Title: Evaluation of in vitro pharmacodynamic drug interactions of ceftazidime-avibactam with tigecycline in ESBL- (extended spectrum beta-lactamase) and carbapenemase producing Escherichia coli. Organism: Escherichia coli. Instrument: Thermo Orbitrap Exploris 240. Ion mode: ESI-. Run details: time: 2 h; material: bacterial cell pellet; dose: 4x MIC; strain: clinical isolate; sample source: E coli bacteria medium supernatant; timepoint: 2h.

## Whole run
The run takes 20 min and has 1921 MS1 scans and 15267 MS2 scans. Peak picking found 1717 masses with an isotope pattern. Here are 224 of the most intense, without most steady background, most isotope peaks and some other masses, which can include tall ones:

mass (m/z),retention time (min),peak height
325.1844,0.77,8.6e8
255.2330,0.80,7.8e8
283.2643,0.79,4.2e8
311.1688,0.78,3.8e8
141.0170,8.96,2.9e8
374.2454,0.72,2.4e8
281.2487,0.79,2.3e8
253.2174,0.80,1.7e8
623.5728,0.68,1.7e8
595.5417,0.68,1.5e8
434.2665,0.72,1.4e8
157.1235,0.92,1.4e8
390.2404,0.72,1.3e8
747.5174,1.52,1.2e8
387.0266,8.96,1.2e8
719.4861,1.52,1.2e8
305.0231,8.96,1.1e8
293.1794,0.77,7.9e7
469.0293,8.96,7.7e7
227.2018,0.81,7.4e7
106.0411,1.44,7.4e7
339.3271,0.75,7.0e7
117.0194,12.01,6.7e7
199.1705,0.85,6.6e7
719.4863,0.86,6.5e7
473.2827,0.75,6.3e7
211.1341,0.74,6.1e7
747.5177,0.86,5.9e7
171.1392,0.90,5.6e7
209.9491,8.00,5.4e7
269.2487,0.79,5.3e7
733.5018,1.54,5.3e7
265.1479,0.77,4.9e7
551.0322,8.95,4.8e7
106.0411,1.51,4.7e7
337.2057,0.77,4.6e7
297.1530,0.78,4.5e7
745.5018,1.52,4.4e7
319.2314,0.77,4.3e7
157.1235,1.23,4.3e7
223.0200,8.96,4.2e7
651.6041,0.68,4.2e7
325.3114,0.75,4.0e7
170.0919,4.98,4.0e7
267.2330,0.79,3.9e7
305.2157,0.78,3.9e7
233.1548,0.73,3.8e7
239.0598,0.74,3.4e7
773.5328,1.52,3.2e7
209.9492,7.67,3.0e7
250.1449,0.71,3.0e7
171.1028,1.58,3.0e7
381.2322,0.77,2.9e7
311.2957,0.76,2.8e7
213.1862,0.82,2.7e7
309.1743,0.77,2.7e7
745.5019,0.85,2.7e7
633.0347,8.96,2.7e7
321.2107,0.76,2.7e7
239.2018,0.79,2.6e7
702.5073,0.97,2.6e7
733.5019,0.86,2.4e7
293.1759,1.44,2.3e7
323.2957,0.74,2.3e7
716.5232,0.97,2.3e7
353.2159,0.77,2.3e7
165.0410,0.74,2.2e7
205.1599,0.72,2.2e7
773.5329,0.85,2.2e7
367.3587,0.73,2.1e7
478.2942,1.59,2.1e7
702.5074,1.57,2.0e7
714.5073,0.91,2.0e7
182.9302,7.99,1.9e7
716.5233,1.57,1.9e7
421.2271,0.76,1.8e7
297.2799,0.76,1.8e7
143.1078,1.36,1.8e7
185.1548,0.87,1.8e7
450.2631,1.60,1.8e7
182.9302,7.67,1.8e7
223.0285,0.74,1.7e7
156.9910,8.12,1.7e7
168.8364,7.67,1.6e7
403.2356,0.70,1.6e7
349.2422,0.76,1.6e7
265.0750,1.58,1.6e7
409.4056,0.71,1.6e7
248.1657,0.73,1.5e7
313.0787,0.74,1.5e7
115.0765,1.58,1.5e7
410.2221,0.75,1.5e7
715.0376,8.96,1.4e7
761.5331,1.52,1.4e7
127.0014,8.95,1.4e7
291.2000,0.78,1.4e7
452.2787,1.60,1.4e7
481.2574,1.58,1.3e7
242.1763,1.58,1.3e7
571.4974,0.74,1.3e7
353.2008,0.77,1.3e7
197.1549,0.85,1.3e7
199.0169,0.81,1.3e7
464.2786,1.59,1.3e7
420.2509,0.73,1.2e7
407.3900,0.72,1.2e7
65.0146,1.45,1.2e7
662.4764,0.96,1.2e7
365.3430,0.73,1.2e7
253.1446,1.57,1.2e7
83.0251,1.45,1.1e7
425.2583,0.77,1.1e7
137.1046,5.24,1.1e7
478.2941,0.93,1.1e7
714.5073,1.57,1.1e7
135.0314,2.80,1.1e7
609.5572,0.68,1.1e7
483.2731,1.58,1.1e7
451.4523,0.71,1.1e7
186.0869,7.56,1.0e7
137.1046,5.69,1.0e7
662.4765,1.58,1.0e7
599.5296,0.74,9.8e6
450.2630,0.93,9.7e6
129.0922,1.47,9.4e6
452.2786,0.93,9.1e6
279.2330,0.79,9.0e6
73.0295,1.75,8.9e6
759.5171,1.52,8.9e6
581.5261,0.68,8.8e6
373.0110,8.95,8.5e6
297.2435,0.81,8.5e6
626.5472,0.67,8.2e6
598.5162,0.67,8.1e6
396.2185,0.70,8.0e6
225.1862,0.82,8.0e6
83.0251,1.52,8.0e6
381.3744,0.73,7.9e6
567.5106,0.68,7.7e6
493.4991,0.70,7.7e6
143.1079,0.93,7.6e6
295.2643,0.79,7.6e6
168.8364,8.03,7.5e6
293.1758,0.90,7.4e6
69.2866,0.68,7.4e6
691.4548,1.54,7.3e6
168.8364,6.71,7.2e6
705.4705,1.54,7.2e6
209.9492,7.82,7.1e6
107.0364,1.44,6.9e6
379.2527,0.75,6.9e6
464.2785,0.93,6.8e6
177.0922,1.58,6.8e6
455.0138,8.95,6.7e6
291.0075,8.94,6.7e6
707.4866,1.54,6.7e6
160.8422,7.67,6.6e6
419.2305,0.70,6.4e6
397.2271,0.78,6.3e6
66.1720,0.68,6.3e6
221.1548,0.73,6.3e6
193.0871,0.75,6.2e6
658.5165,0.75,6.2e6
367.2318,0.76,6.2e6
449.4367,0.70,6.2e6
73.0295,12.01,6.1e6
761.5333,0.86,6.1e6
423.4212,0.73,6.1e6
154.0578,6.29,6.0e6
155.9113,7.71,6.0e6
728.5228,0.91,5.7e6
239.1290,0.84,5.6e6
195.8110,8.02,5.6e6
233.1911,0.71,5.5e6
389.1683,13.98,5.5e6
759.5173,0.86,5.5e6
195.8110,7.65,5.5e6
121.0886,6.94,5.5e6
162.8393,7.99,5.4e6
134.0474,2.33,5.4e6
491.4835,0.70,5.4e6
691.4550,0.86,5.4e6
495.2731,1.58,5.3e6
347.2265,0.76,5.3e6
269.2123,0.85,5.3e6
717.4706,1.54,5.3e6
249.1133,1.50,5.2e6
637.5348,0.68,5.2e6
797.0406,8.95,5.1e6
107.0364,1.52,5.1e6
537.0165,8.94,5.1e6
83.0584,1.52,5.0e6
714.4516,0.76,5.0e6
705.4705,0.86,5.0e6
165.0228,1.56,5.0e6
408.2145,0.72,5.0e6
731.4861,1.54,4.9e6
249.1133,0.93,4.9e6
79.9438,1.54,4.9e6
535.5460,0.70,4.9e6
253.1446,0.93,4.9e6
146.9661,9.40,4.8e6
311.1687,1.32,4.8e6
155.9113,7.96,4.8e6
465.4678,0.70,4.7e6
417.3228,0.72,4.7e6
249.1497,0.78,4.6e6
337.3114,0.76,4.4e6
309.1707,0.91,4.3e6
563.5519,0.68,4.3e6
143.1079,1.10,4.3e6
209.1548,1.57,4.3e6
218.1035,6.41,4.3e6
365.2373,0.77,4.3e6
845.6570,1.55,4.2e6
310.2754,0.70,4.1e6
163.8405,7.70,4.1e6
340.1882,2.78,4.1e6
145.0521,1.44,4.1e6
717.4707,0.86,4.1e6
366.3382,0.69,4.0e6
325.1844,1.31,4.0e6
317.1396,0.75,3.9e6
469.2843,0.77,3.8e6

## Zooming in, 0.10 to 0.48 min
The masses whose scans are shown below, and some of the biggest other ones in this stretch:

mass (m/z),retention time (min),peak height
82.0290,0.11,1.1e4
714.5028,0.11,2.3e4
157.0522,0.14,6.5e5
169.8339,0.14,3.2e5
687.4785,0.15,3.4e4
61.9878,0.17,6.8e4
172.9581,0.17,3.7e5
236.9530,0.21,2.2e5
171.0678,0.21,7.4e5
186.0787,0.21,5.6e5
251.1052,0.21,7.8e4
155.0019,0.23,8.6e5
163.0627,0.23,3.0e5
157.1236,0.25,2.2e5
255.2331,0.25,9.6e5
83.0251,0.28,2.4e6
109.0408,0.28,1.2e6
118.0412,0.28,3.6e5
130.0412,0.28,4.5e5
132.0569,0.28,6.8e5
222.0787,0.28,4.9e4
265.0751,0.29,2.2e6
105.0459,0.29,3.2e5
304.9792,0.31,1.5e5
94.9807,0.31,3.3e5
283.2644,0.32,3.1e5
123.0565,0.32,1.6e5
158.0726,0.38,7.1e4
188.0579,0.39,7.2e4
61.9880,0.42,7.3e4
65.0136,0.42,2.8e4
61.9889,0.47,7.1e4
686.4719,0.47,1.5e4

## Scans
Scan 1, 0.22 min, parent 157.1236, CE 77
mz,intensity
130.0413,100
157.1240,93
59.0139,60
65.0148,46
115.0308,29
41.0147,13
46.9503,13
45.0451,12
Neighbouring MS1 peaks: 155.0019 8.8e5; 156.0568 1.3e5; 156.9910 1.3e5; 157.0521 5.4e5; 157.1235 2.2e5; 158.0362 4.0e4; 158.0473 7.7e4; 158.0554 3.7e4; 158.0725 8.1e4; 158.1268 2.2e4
Ion C9H17O2-, likely [M-H]- of C9H18O2; structure open. The spectrum may be mixed.

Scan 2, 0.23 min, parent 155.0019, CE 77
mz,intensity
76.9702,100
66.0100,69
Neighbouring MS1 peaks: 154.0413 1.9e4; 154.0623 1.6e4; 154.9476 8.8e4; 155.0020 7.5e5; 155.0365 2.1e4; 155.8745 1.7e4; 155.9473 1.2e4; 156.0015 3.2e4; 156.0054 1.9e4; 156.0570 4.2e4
Tentative composition C3H7O5S-. A better scan would help confirm this.

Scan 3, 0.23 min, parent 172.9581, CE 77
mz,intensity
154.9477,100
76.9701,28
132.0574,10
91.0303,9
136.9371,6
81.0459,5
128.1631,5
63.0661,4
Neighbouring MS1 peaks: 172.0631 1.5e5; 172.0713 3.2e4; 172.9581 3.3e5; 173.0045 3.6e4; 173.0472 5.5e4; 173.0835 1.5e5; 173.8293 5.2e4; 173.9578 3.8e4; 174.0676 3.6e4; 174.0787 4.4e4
Losses from the precursor: H2O to 154.9477. Composition C2H5O5S2-; not identified further. A better scan would help confirm this.

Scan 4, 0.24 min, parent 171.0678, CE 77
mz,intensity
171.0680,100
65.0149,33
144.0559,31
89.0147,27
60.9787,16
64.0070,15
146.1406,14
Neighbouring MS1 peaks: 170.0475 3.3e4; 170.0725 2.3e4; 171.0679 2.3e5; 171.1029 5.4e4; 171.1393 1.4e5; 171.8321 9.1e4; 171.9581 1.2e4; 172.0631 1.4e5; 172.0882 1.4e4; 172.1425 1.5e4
Losses from the precursor: HCN to 144.0559. Assigned product ions: 144.0559 C8H6N3-, 65.0149 C3HN2-. Ion C9H7N4-, likely [M-H]- of C9H8N4; structure open.
Possible structures for C9H8N4 [M-H]- (probability):
2-ethylpropane-1,1,3,3-tetracarbonitrile, CCC(C(C#N)C#N)C(C#N)C#N, p=15%
2,2-dimethylpropane-1,1,3,3-tetracarbonitrile, CC(C)(C(C#N)C#N)C(C#N)C#N, p=15%
2-amino-4,6-dimethylpyridine-3,5-dicarbonitrile, Cc1nc(N)c(C#N)c(C)c1C#N, p=9%
4-amino-2-methylpenta-1,3-diene-1,1,3-tricarbonitrile, CC(N)=C(C#N)C(C)=C(C#N)C#N, p=3%
something else, p=58%

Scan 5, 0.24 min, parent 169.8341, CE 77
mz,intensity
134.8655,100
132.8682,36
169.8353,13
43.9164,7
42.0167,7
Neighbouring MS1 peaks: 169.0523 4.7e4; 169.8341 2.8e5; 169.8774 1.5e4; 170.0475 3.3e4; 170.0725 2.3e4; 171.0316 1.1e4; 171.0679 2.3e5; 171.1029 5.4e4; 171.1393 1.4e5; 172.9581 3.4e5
Reads as inorganic or metal-containing ion. A better scan would help confirm this.

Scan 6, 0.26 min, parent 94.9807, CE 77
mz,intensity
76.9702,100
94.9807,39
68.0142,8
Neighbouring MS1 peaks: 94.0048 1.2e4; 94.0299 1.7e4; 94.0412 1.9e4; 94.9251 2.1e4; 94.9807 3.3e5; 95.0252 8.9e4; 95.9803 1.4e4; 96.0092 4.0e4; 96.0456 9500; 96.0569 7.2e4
Losses from the precursor: H2O to 76.9702. Ion CH3O3S-, likely [M-H]- of CH4O3S; structure open. A better scan would help confirm this.
Possible structures for CH4O3S [M-H]- (probability):
Methanesulfonic acid, CS(=O)(=O)O, p=29%
C=S(=O)(O)O, p=4%
something else, p=67%

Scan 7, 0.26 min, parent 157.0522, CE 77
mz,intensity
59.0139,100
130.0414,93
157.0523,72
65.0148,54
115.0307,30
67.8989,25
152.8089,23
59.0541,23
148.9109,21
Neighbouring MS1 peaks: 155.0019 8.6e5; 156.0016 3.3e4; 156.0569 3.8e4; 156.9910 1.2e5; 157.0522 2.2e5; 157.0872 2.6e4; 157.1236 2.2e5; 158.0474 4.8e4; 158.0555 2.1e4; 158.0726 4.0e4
Losses from the precursor: HCN to 130.0414. Composition C8H5N4-; not identified further. A better scan would help confirm this. The spectrum may be mixed.

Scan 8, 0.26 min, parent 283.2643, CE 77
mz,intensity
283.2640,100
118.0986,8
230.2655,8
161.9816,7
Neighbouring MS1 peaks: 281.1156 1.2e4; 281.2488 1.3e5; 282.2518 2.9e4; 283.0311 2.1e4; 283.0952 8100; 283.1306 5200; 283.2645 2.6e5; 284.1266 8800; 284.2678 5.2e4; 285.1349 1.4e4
Composition C18H35O2-; not identified further.

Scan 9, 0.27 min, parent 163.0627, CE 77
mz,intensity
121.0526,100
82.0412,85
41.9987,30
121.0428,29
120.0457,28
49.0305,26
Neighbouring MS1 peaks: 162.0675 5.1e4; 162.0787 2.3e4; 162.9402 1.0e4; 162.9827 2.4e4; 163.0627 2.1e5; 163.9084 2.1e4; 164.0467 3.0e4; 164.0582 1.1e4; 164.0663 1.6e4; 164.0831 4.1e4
Losses from the precursor: C2H2O to 121.0526. Ion C7H7N4O-, likely [M-H]- of C7H8N4O; structure open.
Possible structures for C7H8N4O [M-H]- (probability):
2,5-dimethyl-1H-[1,2,4]triazolo[1,5-a]pyrimidin-7-one, Cc1cc(=O)n2[nH]c(C)nc2n1, p=5%
N-(4-cyano-1-methylpyrazol-5-yl)acetamide, CC(=O)Nc1c(C#N)cnn1C, p=4%
CC(=O)Nc1cc(C)nn1C#N (in silico), p=3%
something else, p=88%

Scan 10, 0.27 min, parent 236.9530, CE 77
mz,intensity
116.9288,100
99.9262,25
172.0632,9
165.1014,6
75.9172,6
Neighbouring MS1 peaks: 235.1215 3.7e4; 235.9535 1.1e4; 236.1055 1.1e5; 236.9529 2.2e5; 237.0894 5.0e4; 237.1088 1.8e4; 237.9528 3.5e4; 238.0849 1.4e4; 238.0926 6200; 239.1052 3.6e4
Reads as inorganic or metal-containing ion.

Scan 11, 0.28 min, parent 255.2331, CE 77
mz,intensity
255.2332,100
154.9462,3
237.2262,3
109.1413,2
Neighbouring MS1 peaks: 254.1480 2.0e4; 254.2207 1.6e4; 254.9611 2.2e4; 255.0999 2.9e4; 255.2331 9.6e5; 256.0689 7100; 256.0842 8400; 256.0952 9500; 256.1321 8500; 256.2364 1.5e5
Composition C16H31O2-; not identified further.

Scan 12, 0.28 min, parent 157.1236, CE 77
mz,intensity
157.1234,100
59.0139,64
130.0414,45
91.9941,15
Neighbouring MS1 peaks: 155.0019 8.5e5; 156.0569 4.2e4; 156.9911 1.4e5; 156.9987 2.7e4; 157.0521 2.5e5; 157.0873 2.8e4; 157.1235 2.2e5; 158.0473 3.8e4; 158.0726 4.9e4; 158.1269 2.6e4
Ion C9H17O2-, likely [M-H]- of C9H18O2; structure open. The spectrum may be mixed.
Possible structures for C9H18O2 [M-H]- (probability):
Heptyl acetate, CCCCCCCOC(C)=O, p=32%
something else, p=68%

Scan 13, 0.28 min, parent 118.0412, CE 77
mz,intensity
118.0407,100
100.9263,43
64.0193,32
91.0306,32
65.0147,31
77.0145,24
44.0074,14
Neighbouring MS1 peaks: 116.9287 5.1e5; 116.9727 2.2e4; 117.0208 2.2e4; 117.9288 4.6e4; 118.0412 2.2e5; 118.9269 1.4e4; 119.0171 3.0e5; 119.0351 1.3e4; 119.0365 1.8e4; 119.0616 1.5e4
Losses from the precursor: HCN to 91.0306. Assigned product ions: 91.0306 C5H3N2-, 77.0145 C4HN2-, 65.0147 C3HN2-, 64.0193 C4H2N-. Composition C6H4N3-; not identified further.

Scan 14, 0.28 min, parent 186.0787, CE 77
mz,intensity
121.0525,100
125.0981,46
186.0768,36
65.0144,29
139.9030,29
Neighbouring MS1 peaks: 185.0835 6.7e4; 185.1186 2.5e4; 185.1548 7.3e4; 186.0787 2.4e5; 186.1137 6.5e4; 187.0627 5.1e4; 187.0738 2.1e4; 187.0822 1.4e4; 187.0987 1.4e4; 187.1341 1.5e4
Peaks explained: 121.0525 C5H5N4-, 65.0144 C3HN2-. Ion C9H8N5-, likely [M-H]- of C9H9N5; structure open.
Possible structures for C9H9N5 [M-H]- (probability):
Cc1cc(N)n2nc(C)c(C#N)c2n1, p=11%
something else, p=89%

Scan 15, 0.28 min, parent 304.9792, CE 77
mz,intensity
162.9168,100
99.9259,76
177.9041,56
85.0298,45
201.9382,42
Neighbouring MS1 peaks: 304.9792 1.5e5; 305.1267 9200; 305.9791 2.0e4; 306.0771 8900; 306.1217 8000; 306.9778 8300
Reads as inorganic or metal-containing ion.

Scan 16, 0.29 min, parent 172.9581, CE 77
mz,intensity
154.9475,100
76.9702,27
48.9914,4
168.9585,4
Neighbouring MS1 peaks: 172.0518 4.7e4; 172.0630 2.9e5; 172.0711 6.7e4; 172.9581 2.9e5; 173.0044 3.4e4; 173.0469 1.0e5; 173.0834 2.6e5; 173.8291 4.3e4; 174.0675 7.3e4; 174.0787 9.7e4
Losses from the precursor: H2O to 154.9475. Composition C2H5O5S2-; not identified further. A better scan would help confirm this. The spectrum may be mixed.

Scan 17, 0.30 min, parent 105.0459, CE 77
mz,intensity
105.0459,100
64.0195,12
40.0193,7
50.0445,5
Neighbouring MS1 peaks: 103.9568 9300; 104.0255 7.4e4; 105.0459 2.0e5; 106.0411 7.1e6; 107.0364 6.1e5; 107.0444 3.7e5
Tentative composition C6H5N2-.

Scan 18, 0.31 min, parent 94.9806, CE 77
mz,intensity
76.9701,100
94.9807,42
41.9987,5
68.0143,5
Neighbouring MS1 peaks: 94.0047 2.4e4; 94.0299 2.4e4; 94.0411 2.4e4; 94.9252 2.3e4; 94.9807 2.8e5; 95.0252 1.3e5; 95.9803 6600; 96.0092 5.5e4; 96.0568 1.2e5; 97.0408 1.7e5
Losses from the precursor: H2O to 76.9701. Ion CH3O3S-, likely [M-H]- of CH4O3S; structure open. A better scan would help confirm this.
Possible structures for CH4O3S [M-H]- (probability):
Methanesulfonic acid, CS(=O)(=O)O, p=29%
C=S(=O)(O)O, p=5%
hydroxymethanesulfinic acid, O=S(O)CO, p=3%
something else, p=63%

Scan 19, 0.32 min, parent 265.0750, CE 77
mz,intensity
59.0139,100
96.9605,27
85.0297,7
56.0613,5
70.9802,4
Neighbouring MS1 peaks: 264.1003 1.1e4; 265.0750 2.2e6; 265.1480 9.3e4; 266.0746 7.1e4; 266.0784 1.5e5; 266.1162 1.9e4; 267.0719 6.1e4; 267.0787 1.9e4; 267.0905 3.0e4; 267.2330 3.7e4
Ion C10H17O6S-, likely [M-H]- of C10H18O6S; structure open. A better scan would help confirm this.

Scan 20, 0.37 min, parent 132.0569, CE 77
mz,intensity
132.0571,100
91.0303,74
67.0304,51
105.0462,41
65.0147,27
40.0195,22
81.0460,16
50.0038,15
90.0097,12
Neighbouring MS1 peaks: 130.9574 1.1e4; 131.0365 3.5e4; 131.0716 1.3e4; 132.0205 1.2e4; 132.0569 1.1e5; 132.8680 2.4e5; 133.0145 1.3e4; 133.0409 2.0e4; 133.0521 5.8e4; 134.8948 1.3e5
Composition C7H6N3-; not identified further.

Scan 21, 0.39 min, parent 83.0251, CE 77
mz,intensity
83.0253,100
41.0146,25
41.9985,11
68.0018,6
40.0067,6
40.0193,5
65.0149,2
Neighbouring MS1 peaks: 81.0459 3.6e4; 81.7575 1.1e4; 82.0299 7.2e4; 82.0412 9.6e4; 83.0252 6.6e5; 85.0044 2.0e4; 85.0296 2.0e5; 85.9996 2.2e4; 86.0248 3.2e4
Composition C3H3N2O-; not identified further.

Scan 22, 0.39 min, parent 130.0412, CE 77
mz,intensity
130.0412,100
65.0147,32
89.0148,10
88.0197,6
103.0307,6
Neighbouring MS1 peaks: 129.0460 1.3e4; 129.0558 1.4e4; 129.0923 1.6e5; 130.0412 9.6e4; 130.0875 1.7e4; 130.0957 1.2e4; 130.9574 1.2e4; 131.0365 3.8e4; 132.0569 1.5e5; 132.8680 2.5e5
Ion C7H4N3-, likely [M-H]- of C7H5N3; structure open.
Possible structures for C7H5N3 [M-H]- (probability):
2-methylprop-1-ene-1,1,3-tricarbonitrile, CC(CC#N)=C(C#N)C#N, p=13%
2-(1,3-dihydropyrrol-2-ylidene)propanedinitrile, N#CC(C#N)=C1CC=CN1, p=4%
Cc1[nH]c(C#N)cc1C#N (in silico), p=3%
(4-iminocyclohexa-2,5-dien-1-ylidene)cyanamide, N#CN=C1C=CC(=N)C=C1, p=3%
something else, p=77%

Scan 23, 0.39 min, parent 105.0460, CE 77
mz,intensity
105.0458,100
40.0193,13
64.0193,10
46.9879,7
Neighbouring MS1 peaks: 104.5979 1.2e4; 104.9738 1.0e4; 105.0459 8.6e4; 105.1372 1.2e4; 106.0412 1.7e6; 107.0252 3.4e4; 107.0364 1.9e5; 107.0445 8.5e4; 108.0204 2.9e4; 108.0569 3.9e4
Composition C6H5N2-; not identified further.

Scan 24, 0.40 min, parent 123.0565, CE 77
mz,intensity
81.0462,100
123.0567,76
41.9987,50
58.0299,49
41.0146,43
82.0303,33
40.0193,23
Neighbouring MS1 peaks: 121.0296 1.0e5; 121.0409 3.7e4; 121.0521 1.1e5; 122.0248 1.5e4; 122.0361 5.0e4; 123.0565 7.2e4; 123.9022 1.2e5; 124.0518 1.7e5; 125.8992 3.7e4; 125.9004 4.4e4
Ion C6H7N2O-, likely [M-H]- of C6H8N2O; structure open.
Possible structures for C6H8N2O [M-H]- (probability):
2-methyl-4-methylidene-1H-pyrimidin-6-one, C=C1CC(=O)NC(C)=N1, p=17%
N-[(E)-1-cyanoprop-1-en-2-yl]acetamide, CC(=O)NC(C)=CC#N, p=17%
N-(2H-pyrrol-5-yl)acetamide, CC(=O)NC1=NCC=C1, p=17%
something else, p=49%

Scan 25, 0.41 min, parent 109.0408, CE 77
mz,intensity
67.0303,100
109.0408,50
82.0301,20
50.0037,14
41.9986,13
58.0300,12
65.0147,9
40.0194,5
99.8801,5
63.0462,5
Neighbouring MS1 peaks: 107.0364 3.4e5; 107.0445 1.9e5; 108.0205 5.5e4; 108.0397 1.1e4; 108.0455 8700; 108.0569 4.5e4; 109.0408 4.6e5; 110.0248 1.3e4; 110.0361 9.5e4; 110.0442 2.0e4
Fragments: 82.0301 C4H4NO-, 67.0303 C3H3N2-, 50.0037 C3N-, 41.9986 CNO-. Ion C5H5N2O-, likely [M-H]- of C5H6N2O; structure open.
Possible structures for C5H6N2O [M-H]- (probability):
N-[(Z)-2-cyanoethenyl]acetamide, CC(=O)NC=CC#N, p=31%
N-(1-cyanoethenyl)acetamide, C=C(C#N)NC(C)=O, p=8%
something else, p=61%

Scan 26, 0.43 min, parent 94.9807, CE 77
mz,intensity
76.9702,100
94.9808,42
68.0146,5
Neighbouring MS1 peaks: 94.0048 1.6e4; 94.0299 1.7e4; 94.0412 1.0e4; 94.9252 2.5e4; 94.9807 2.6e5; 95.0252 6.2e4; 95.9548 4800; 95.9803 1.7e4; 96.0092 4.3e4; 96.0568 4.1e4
Losses from the precursor: H2O to 76.9702. Composition CH3O3S-; not identified further. A better scan would help confirm this.
Possible structures for CH4O3S [M-H]- (probability):
Methanesulfonic acid, CS(=O)(=O)O, p=23%
C=S(=O)(O)O, p=3%
something else, p=74%

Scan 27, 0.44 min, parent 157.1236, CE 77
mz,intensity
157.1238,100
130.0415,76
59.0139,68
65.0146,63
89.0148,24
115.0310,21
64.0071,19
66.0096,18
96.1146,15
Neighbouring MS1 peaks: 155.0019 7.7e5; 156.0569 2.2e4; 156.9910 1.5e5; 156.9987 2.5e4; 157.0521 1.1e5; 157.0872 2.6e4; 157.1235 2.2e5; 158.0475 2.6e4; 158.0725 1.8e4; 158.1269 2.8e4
Ion C9H17O2-, likely [M-H]- of C9H18O2; structure open. The spectrum may be mixed.

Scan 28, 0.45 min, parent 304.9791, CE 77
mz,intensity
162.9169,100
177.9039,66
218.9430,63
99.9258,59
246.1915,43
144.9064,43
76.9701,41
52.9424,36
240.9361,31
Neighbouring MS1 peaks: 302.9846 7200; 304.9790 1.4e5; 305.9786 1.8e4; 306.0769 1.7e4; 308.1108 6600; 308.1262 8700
Reads as inorganic or metal-containing ion.

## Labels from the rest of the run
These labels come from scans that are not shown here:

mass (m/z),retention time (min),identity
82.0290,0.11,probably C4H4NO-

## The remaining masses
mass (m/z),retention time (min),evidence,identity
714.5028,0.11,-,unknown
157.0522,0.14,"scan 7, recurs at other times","probably C8H5N4- (the spectrum may be mixed) (perhaps background, or a peak's tail)"
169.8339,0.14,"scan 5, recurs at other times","probably an inorganic or metal-containing ion (perhaps background, or a peak's tail)"
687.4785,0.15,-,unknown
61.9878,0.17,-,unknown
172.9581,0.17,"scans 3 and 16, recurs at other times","probably C2H5O5S2- (perhaps background, or a peak's tail)"
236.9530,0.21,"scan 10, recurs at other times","probably an inorganic or metal-containing ion (perhaps background, or a peak's tail)"
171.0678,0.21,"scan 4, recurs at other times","probably C9H8N4 [M-H]- (perhaps background, or a peak's tail)"
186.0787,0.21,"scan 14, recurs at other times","probably C9H9N5 [M-H]- (perhaps background, or a peak's tail)"
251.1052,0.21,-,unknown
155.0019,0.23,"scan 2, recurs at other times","tentatively C3H7O5S- (perhaps background, or a peak's tail)"
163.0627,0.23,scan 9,probably C7H8N4O [M-H]-
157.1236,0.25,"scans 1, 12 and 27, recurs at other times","probably C9H18O2 [M-H]- (the spectrum may be mixed) (perhaps background, or a peak's tail)"
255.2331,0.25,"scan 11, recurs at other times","probably C16H31O2- (perhaps background, or a peak's tail)"
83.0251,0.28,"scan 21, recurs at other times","C3H3N2O- (perhaps background, or a peak's tail)"
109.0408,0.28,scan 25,probably C5H6N2O [M-H]-
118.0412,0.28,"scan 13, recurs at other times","C6H4N3- (perhaps background, or a peak's tail)"
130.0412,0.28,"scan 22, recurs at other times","probably C7H5N3 [M-H]- (perhaps background, or a peak's tail)"
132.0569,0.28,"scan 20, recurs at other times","C7H6N3- (perhaps background, or a peak's tail)"
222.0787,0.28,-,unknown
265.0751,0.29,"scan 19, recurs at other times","probably C10H18O6S [M-H]- (perhaps background, or a peak's tail)"
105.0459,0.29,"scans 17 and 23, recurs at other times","tentatively C6H5N2- (perhaps background, or a peak's tail)"
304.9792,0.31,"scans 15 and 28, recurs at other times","probably an inorganic or metal-containing ion (perhaps background, or a peak's tail)"
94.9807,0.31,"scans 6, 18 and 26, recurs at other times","probably CH4O3S [M-H]- (perhaps background, or a peak's tail)"
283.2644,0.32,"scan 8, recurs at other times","probably C18H35O2- (perhaps background, or a peak's tail)"
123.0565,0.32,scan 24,probably C6H8N2O [M-H]-
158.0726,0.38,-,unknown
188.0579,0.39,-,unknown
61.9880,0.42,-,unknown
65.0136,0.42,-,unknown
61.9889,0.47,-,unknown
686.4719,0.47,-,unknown